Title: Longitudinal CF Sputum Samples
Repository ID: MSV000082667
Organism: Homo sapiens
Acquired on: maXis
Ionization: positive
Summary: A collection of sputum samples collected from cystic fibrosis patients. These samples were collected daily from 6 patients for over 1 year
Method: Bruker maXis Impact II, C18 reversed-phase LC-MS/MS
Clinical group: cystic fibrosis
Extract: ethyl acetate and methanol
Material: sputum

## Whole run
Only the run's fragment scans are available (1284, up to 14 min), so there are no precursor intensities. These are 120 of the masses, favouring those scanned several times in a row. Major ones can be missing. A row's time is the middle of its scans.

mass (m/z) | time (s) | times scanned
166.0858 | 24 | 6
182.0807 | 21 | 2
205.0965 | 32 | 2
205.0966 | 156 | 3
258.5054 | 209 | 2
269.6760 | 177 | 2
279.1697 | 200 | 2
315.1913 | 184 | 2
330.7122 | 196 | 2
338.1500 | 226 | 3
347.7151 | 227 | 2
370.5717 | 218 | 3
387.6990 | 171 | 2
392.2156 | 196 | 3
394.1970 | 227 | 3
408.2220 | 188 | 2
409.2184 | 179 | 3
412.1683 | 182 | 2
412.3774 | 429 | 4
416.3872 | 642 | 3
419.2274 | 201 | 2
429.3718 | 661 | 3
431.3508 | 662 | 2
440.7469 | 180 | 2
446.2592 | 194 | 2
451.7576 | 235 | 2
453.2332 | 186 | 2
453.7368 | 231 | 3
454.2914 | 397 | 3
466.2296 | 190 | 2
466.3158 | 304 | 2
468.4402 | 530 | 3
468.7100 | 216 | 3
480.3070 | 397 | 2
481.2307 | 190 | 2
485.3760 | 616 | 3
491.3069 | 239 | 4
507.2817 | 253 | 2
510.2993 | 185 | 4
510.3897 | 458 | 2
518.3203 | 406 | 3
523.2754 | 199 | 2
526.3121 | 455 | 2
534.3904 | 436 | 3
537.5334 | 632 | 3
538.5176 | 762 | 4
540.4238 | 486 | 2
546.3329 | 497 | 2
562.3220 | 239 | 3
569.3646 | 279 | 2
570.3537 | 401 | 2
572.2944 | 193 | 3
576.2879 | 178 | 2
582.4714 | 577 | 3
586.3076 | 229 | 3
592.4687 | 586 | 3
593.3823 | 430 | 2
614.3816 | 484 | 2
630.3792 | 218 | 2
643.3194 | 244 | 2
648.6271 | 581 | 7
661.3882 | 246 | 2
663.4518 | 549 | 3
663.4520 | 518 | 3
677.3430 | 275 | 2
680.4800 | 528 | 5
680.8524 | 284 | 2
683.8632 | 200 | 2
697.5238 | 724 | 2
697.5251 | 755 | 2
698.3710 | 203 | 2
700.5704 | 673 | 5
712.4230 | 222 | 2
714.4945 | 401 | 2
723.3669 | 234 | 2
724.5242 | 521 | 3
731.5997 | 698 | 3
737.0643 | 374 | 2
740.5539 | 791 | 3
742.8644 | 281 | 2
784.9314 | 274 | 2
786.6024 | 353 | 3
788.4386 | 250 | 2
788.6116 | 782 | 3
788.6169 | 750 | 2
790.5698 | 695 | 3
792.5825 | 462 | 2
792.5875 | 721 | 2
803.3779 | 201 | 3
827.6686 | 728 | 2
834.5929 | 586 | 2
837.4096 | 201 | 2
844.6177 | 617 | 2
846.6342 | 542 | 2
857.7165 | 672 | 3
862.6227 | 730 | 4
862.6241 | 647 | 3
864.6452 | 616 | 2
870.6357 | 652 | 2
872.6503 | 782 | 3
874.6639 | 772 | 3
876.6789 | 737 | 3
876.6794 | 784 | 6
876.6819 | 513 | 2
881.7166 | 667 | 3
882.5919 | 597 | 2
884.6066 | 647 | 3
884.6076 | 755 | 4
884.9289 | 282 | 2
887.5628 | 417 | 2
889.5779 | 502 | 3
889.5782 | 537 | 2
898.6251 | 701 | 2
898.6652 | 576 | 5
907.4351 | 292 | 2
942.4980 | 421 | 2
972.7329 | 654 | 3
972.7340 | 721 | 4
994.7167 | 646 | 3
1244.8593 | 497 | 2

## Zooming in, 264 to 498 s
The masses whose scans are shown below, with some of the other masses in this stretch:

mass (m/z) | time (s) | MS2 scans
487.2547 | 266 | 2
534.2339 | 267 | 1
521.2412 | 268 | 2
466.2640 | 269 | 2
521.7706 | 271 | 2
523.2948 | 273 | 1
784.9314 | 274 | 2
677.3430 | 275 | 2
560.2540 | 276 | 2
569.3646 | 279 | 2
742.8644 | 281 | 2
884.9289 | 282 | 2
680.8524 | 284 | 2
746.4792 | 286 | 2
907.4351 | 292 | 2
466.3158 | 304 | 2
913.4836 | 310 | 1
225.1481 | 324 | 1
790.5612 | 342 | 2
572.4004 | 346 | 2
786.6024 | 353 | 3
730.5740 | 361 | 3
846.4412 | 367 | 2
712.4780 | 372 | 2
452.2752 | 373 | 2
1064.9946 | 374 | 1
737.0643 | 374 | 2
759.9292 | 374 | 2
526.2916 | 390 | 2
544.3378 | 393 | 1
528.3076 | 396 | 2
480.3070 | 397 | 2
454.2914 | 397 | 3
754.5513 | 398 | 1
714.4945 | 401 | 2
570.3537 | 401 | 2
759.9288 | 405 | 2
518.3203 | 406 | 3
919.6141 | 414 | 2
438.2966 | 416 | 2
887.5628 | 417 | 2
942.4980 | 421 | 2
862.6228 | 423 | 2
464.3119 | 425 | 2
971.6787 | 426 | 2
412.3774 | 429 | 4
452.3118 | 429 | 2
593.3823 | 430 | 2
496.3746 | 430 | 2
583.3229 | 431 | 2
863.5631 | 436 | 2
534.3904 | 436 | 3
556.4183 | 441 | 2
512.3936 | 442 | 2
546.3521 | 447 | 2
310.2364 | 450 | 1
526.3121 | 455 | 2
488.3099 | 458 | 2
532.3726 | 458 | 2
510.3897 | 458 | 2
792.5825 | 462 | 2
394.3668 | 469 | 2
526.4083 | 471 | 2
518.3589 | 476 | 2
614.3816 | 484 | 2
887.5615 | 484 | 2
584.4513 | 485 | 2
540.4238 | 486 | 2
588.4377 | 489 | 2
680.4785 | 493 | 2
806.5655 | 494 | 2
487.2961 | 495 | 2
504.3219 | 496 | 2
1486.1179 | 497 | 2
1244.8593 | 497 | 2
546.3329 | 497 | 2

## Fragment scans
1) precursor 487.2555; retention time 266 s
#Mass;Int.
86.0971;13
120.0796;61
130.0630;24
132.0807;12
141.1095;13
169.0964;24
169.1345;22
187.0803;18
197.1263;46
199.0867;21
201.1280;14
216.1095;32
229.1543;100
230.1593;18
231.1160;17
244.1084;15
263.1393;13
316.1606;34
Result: Best ion formula, uncertain: C25H35N4O6+. This scan alone may not settle the call. (p = 0.72).
Peaks:
  86.0971: C5H12N+
  120.0796: C8H10N+
  132.0807: C9H10N+
  169.0964: C8H13N2O2+
  199.0867: C12H11N2O+
  229.1543: C11H21N2O3+
  231.1160: C18H15+
  263.1393: C14H19N2O3+

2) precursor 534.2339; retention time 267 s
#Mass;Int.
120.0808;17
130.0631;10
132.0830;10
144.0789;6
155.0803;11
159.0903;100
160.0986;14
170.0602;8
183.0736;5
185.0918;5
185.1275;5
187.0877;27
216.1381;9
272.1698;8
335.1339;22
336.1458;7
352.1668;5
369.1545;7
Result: Likely formula C28H31N5O6 ([M+H]+, ion C28H32N5O6+). (p = 0.90).
Possible structures for C28H31N5O6 [M+H]+ (probability):
  CC(NC(=O)C1CCC(=O)N1)C(=O)NC(Cc1c[nH]c2ccccc12)C(=O)NC(Cc1ccccc1)C(=O)O (in silico): 17%
  none of these: 83%
Peaks:
  120.0808: C8H10N+
  155.0803: C7H11N2O2+
  159.0903: C10H11N2+
  160.0986: C10H12N2+•
  170.0602: C11H8NO+
  185.0918: C8H13N2O3+
  185.1275: C9H17N2O2+
  216.1381: C14H18NO+
  335.1339: C15H19N4O5+
  369.1545: C19H21N4O4+

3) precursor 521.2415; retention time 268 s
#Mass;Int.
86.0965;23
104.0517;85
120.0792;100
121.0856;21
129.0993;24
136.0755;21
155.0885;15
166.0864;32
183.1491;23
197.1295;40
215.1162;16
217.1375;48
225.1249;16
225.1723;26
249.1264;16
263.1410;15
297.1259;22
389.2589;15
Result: Best ion formula, uncertain: C25H37N4O6S+. (p = 0.61).
Peaks:
  86.0965: C5H12N+
  104.0517: C4H10NS+
  136.0755: C8H10NO+
  155.0885: C9H15S+
  166.0864: C9H12NO2+
  183.1491: C10H19N2O+
  225.1249: C14H15N3+•

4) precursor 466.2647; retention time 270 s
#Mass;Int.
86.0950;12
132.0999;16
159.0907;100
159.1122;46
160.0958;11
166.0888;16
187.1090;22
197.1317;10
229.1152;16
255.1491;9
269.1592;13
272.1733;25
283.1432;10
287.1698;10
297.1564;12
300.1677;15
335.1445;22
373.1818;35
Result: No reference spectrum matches. Formula: undetermined. Fragments with one fitting formula: 159.1122 C7H15N2O2+, 159.0907 C10H11N2+.

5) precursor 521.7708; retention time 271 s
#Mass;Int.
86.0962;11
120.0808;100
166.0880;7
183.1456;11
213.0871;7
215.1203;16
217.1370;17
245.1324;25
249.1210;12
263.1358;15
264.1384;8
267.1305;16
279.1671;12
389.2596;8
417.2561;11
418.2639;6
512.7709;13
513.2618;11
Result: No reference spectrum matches. Formula: undetermined. Fragments with one fitting formula: 120.0808 C8H10N+, 86.0962 C5H12N+.

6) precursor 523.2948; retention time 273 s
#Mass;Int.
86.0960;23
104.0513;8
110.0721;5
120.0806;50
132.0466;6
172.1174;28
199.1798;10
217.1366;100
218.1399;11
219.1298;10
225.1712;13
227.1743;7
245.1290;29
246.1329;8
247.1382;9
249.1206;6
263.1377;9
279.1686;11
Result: Likely formula C26H42N4O5S ([M+H]+, ion C26H43N4O5S+). (p = 0.95).
Peaks:
  86.0960: C5H12N+
  120.0806: C8H10N+
  132.0466: C5H10NOS+
  199.1798: C11H23N2O+
  217.1366: C10H21N2OS+
  225.1712: C11H21N4O+
  227.1743: C12H23N2O2+
  263.1377: C14H19N2O3+
  279.1686: C15H23N2O3+

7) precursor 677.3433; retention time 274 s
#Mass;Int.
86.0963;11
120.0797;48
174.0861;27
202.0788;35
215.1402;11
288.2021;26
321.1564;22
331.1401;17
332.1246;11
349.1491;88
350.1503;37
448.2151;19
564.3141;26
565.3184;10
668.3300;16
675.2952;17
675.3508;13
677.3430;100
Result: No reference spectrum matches. Formula: undetermined. Fragments with one fitting formula: 86.0963 C5H12N+.

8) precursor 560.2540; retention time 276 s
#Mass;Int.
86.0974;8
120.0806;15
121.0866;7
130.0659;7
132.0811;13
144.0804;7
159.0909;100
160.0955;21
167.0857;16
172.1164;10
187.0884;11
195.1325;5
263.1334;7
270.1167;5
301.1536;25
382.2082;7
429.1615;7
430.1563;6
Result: Likely formula C27H37N5O6S ([M+H]+, ion C27H38N5O6S+). This scan alone may not settle the call. (p = 0.73).
Peaks:
  120.0806: C8H10N+
  132.0811: C9H10N+
  144.0804: C10H10N+
  159.0909: C10H11N2+
  167.0857: C13H11+
  382.2082: C17H28N5O5+
  429.1615: C26H25N2O2S+
  430.1563: C25H24N3O2S+

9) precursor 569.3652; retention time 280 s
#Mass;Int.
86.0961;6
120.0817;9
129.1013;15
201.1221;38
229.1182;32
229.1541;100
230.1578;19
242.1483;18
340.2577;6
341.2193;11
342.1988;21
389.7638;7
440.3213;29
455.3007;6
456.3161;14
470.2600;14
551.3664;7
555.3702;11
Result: Best ion formula, uncertain: C27H49N6O7+. This scan alone may not settle the call. (p = 0.76).
Peaks:
  86.0961: C5H12N+
  129.1013: C6H13N2O+
  201.1221: C9H17N2O3+
  229.1541: C11H21N2O3+
  340.2577: C18H34N3O3+
  341.2193: C18H31NO5+•
  342.1988: C11H28N5O7+
  440.3213: C22H42N5O4+
  456.3161: C22H42N5O5+
  470.2600: C21H36N5O7+

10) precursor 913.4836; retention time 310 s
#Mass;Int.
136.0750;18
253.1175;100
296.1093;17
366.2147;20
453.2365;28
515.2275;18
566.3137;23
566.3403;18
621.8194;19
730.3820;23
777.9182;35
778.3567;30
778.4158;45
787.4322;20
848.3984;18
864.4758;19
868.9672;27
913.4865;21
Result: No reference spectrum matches. Formula: undetermined. Fragments with one fitting formula: 136.0750 C8H10NO+.

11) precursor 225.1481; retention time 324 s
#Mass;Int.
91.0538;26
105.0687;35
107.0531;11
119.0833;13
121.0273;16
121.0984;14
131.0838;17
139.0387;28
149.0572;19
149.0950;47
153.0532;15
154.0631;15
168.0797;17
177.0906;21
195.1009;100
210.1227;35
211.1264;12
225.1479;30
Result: Ion formula C13H21O3+; adduct and structure open. (p = 0.98).
Possible structures for C13H20O3 [M+H]+ (probability):
  Methyl jasmonate, CCC=CCC1C(=O)CCC1CC(=O)OC: 17%
  2,6-dimethyl-10-oxoundeca-2,6-dienoic acid, CC(=O)CCC=C(C)CCC=C(C)C(=O)O: 5%
  none of these: 78%
Peaks:
  91.0538: C7H7+
  105.0687: C8H9+
  121.0273: C7H5O2+
  139.0387: C7H7O3+
  149.0950: C10H13O+
  177.0906: C11H13O2+
  195.1009: C11H15O3+
  225.1479: C13H21O3+ precursor

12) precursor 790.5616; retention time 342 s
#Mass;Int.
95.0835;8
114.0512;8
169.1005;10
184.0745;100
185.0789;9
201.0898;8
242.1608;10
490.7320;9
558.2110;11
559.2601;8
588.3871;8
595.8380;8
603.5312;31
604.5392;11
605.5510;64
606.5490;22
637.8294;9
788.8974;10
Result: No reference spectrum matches. Formula: undetermined. Fragments with one fitting formula: 169.1005 C13H13+.

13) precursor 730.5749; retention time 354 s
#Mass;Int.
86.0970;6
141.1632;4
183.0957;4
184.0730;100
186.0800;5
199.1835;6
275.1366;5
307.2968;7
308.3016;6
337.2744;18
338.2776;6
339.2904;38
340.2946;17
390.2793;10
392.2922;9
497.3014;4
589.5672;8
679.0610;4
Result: Best ion formula, uncertain: C41H81NO7P+. (p = 0.87). Likely class: Glycerophospholipids. This scan alone may not settle the call.
Peaks:
  86.0970: C5H12N+
  141.1632: C10H21+
  339.2904: C24H37N+•
  390.2793: C27H36NO+
  589.5672: C36H78O3P+

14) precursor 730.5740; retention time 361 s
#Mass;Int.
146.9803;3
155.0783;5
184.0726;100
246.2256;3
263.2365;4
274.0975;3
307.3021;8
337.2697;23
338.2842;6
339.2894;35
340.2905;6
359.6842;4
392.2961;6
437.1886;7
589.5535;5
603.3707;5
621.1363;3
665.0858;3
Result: Ion formula C41H81NO7P+; adduct and structure open. This scan alone may not settle the call. (p = 0.96).
Peaks:
  338.2842: C24H36N+
  339.2894: C21H39O3+
  589.5535: C39H73O3+

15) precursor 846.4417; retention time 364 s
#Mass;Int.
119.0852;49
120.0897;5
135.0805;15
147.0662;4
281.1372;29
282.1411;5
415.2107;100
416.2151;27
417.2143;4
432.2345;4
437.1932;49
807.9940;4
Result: Likely formula C24H30O6 ([2M+NH4]+, ion C48H64NO12+). This ion alone may not settle the call. (p = 0.71).
Peaks:
  119.0852: C9H11+
  135.0805: C9H11O+
  281.1372: C15H21O5+
  415.2107: C24H31O6+
  437.1932: C26H29O6+

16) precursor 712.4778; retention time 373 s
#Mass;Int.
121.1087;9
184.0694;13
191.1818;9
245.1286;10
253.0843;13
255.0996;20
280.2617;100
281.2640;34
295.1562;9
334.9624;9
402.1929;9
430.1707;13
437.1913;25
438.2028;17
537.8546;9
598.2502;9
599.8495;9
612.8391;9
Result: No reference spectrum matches. Formula: undetermined.

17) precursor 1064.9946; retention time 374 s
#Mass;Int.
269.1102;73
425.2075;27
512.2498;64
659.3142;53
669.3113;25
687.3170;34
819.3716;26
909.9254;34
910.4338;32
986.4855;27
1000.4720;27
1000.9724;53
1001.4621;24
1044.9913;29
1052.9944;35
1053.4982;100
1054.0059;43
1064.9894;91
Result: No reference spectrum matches. Formula: undetermined. Mass differences fit HF to 1044.9913.

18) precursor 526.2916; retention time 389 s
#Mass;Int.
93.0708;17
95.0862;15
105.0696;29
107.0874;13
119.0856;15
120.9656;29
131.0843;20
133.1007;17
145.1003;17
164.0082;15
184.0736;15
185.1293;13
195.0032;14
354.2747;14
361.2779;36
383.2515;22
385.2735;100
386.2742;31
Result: Best ion formula, uncertain: C27H45NO7P+. (p = 0.82).
Peaks:
  95.0862: C7H11+
  105.0696: C8H9+
  119.0856: C9H11+
  131.0843: C10H11+
  133.1007: C10H13+
  145.1003: C11H13+
  385.2735: C25H37O3+

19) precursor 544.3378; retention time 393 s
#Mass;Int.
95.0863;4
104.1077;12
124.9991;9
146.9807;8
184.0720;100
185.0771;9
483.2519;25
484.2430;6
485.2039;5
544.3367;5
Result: Likely formula C28H50NO7P ([M+H]+, ion C28H51NO7P+). This scan alone may not settle the call. (p = 0.83).
Peaks:
  104.1077: C5H14NO+
  124.9991: C2H6O4P+
  544.3367: C28H51NO7P+ precursor

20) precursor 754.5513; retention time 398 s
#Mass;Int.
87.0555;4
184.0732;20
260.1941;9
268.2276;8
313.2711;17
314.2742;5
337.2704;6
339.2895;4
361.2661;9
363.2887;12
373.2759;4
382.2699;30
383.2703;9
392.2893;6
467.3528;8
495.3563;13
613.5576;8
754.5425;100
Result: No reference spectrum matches. Formula: undetermined. Fragments with one fitting formula: 87.0555 C3H7N2O+.

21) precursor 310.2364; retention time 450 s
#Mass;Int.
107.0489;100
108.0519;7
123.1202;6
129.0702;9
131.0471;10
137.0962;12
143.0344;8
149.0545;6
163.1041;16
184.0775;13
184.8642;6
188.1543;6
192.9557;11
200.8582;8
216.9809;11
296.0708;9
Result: Best ion formula, uncertain: C18H32NO3+. (p = 0.79).
Peaks:
  107.0489: C7H7O+
  129.0702: C10H9+
  137.0962: C9H13O+

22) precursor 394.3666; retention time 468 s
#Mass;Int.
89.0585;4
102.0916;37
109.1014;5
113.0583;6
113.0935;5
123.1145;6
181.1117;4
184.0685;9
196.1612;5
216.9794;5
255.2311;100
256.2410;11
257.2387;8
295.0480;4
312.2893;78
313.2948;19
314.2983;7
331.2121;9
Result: Best ion formula, uncertain: C25H48NO2+. This scan alone may not settle the call. (p = 0.80).
Peaks:
  102.0916: C5H12NO+
  109.1014: C8H13+
  255.2311: C16H31O2+
  312.2893: C19H38NO2+

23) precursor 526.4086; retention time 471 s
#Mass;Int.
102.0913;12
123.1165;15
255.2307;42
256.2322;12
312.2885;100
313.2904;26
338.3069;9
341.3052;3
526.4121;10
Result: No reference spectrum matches. Formula candidates: C30H56NO6+ 0.72. Assuming C30H56NO6+: fragment formulas: 312.2885 C19H38NO2+, 255.2307 C16H31O2+, 123.1165 C9H15+.

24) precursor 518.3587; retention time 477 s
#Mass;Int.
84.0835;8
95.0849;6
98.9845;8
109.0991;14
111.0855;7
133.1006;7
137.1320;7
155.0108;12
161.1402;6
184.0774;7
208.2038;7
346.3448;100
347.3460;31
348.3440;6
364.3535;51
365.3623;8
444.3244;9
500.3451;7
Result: A weak lead: LPE O-22:3, C27H52NO6P, [M+H]+. This scan alone may not settle the call. (p = 0.69).
Peaks:
  95.0849: C7H11+
  98.9845: H4O4P+
  133.1006: C10H13+
  137.1320: C10H17+
  155.0108: C3H8O5P+
  346.3448: C24H44N+
  444.3244: C24H47NO4P+

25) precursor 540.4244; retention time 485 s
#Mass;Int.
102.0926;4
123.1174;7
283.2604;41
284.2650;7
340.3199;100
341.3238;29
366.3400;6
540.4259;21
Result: Best ion formula, uncertain: C31H58NO6+. This scan alone may not settle the call. (p = 0.81).
Peaks:
  123.1174: C9H15+
  340.3199: C21H42NO2+
  540.4259: C31H58NO6+ precursor

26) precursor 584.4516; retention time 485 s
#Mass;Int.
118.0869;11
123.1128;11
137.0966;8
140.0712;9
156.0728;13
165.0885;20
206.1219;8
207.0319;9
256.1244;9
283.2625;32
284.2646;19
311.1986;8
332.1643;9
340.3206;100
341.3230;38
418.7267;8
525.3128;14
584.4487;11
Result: Likely formula C33H61NO7 ([M+H]+, ion C33H62NO7+). (p = 0.85). Likely class: Fatty Acyls. This scan alone may not settle the call.
Possible structures for C33H61NO7 [M+H]+ (probability):
  CCCCCCCCCCCCCCCC(=O)OCCN1C(C)(C)CC(OC(=O)CCC(=O)OCCO)CC1(C)C (in silico): 17%
  none of these: 83%
Peaks:
  118.0869: C5H12NO2+
  137.0966: C9H13O+
  140.0712: C7H10NO2+
  283.2625: C18H35O2+
  311.1986: C21H27O2+
  340.3206: C21H42NO2+
  584.4487: C33H62NO7+ precursor

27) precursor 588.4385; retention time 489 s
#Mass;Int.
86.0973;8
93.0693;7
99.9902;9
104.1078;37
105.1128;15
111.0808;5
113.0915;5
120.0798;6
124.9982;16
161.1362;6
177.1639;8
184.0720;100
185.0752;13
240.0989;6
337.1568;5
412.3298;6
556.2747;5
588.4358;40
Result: Ion formula C32H63NO6P+; adduct and structure open. (p = 0.96). Likely class: Glycerophospholipids. This scan alone may not settle the call.
Peaks:
  93.0693: C7H9+
  111.0808: C7H11O+
  120.0798: C8H10N+
  177.1639: C13H21+
  240.0989: C8H19NO5P+
  588.4358: C32H63NO6P+ precursor

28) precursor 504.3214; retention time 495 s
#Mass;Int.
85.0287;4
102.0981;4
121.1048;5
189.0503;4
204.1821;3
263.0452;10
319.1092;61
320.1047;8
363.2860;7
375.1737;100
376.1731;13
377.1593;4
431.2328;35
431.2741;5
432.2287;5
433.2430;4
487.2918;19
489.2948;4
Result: Best ion formula, uncertain: C29H47NO4P+. This ion alone may not settle the call.

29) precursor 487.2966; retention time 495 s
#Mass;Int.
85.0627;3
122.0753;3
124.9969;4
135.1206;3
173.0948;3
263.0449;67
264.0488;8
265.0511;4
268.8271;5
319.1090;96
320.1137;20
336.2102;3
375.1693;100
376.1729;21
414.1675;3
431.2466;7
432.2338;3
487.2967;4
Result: Best ion formula, uncertain: C29H44O4P+.

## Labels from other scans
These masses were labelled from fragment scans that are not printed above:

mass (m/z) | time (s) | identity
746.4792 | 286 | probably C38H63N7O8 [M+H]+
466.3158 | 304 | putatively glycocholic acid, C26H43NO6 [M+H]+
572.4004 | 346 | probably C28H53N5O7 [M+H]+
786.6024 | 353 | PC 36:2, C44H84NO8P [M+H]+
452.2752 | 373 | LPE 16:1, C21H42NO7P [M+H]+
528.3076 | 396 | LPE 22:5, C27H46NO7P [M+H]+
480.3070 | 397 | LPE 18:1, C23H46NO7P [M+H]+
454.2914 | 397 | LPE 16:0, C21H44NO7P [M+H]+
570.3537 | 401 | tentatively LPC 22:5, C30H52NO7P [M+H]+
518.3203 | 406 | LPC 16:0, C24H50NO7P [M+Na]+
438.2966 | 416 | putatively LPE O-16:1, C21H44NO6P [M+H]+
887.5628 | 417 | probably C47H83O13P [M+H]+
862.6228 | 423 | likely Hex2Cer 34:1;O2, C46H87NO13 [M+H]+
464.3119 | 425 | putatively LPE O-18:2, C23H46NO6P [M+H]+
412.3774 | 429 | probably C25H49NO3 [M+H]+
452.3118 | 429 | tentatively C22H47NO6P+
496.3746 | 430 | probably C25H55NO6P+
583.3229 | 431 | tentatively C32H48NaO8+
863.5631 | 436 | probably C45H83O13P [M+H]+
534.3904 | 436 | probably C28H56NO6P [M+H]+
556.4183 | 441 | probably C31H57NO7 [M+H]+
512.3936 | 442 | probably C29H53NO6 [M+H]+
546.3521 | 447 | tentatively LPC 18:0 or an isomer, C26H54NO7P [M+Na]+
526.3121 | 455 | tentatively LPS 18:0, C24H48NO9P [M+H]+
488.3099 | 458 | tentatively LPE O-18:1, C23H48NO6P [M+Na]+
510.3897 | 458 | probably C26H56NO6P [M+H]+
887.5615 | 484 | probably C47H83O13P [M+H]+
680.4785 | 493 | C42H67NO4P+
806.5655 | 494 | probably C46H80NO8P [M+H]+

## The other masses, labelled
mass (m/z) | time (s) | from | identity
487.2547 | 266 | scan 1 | tentatively C25H35N4O6+
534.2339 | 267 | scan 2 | probably C28H31N5O6 [M+H]+
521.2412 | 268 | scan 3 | tentatively C25H37N4O6S+
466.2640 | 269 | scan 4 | not assigned
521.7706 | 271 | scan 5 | not assigned
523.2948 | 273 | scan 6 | probably C26H42N4O5S [M+H]+
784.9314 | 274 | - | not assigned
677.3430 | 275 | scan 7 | not assigned
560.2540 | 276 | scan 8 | probably C27H37N5O6S [M+H]+
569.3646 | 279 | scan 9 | tentatively C27H49N6O7+
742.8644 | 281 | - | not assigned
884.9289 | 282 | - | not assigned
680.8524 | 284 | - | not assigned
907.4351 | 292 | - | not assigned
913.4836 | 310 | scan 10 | not assigned
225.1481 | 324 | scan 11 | C13H21O3+
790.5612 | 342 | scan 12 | not assigned
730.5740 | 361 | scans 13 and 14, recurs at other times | tentatively C41H81NO7P+ (perhaps background, or a peak's tail)
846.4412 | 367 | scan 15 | probably C24H30O6 [2M+NH4]+
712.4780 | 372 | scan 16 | not assigned
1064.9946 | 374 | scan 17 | not assigned
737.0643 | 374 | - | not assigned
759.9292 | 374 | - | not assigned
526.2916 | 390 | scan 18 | tentatively C27H45NO7P+
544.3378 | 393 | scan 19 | probably C28H50NO7P [M+H]+
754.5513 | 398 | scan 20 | not assigned
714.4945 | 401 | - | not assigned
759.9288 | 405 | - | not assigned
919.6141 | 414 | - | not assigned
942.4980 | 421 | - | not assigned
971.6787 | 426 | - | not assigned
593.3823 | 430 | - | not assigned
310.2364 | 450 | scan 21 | tentatively C18H32NO3+
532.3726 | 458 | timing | probably [M+Na]+ of the molecule that gives 510.3897 (C26H56NO6P)
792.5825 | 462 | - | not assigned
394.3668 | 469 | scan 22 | tentatively C25H48NO2+
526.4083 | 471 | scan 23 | not assigned
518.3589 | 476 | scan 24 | tentatively LPE O-22:3, C27H52NO6P [M+H]+
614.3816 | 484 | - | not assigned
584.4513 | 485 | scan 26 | probably C33H61NO7 [M+H]+
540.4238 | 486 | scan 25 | tentatively C31H58NO6+
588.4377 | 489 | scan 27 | probably C32H63NO6P+
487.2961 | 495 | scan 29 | tentatively C29H44O4P+
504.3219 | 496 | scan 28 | tentatively C29H47NO4P+
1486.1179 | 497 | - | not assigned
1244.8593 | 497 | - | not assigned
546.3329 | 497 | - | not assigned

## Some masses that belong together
- At 458 s, 2 masses probably come from one molecule, C26H56NO6P: 510.3897 [M+H]+ and 532.3726 [M+Na]+.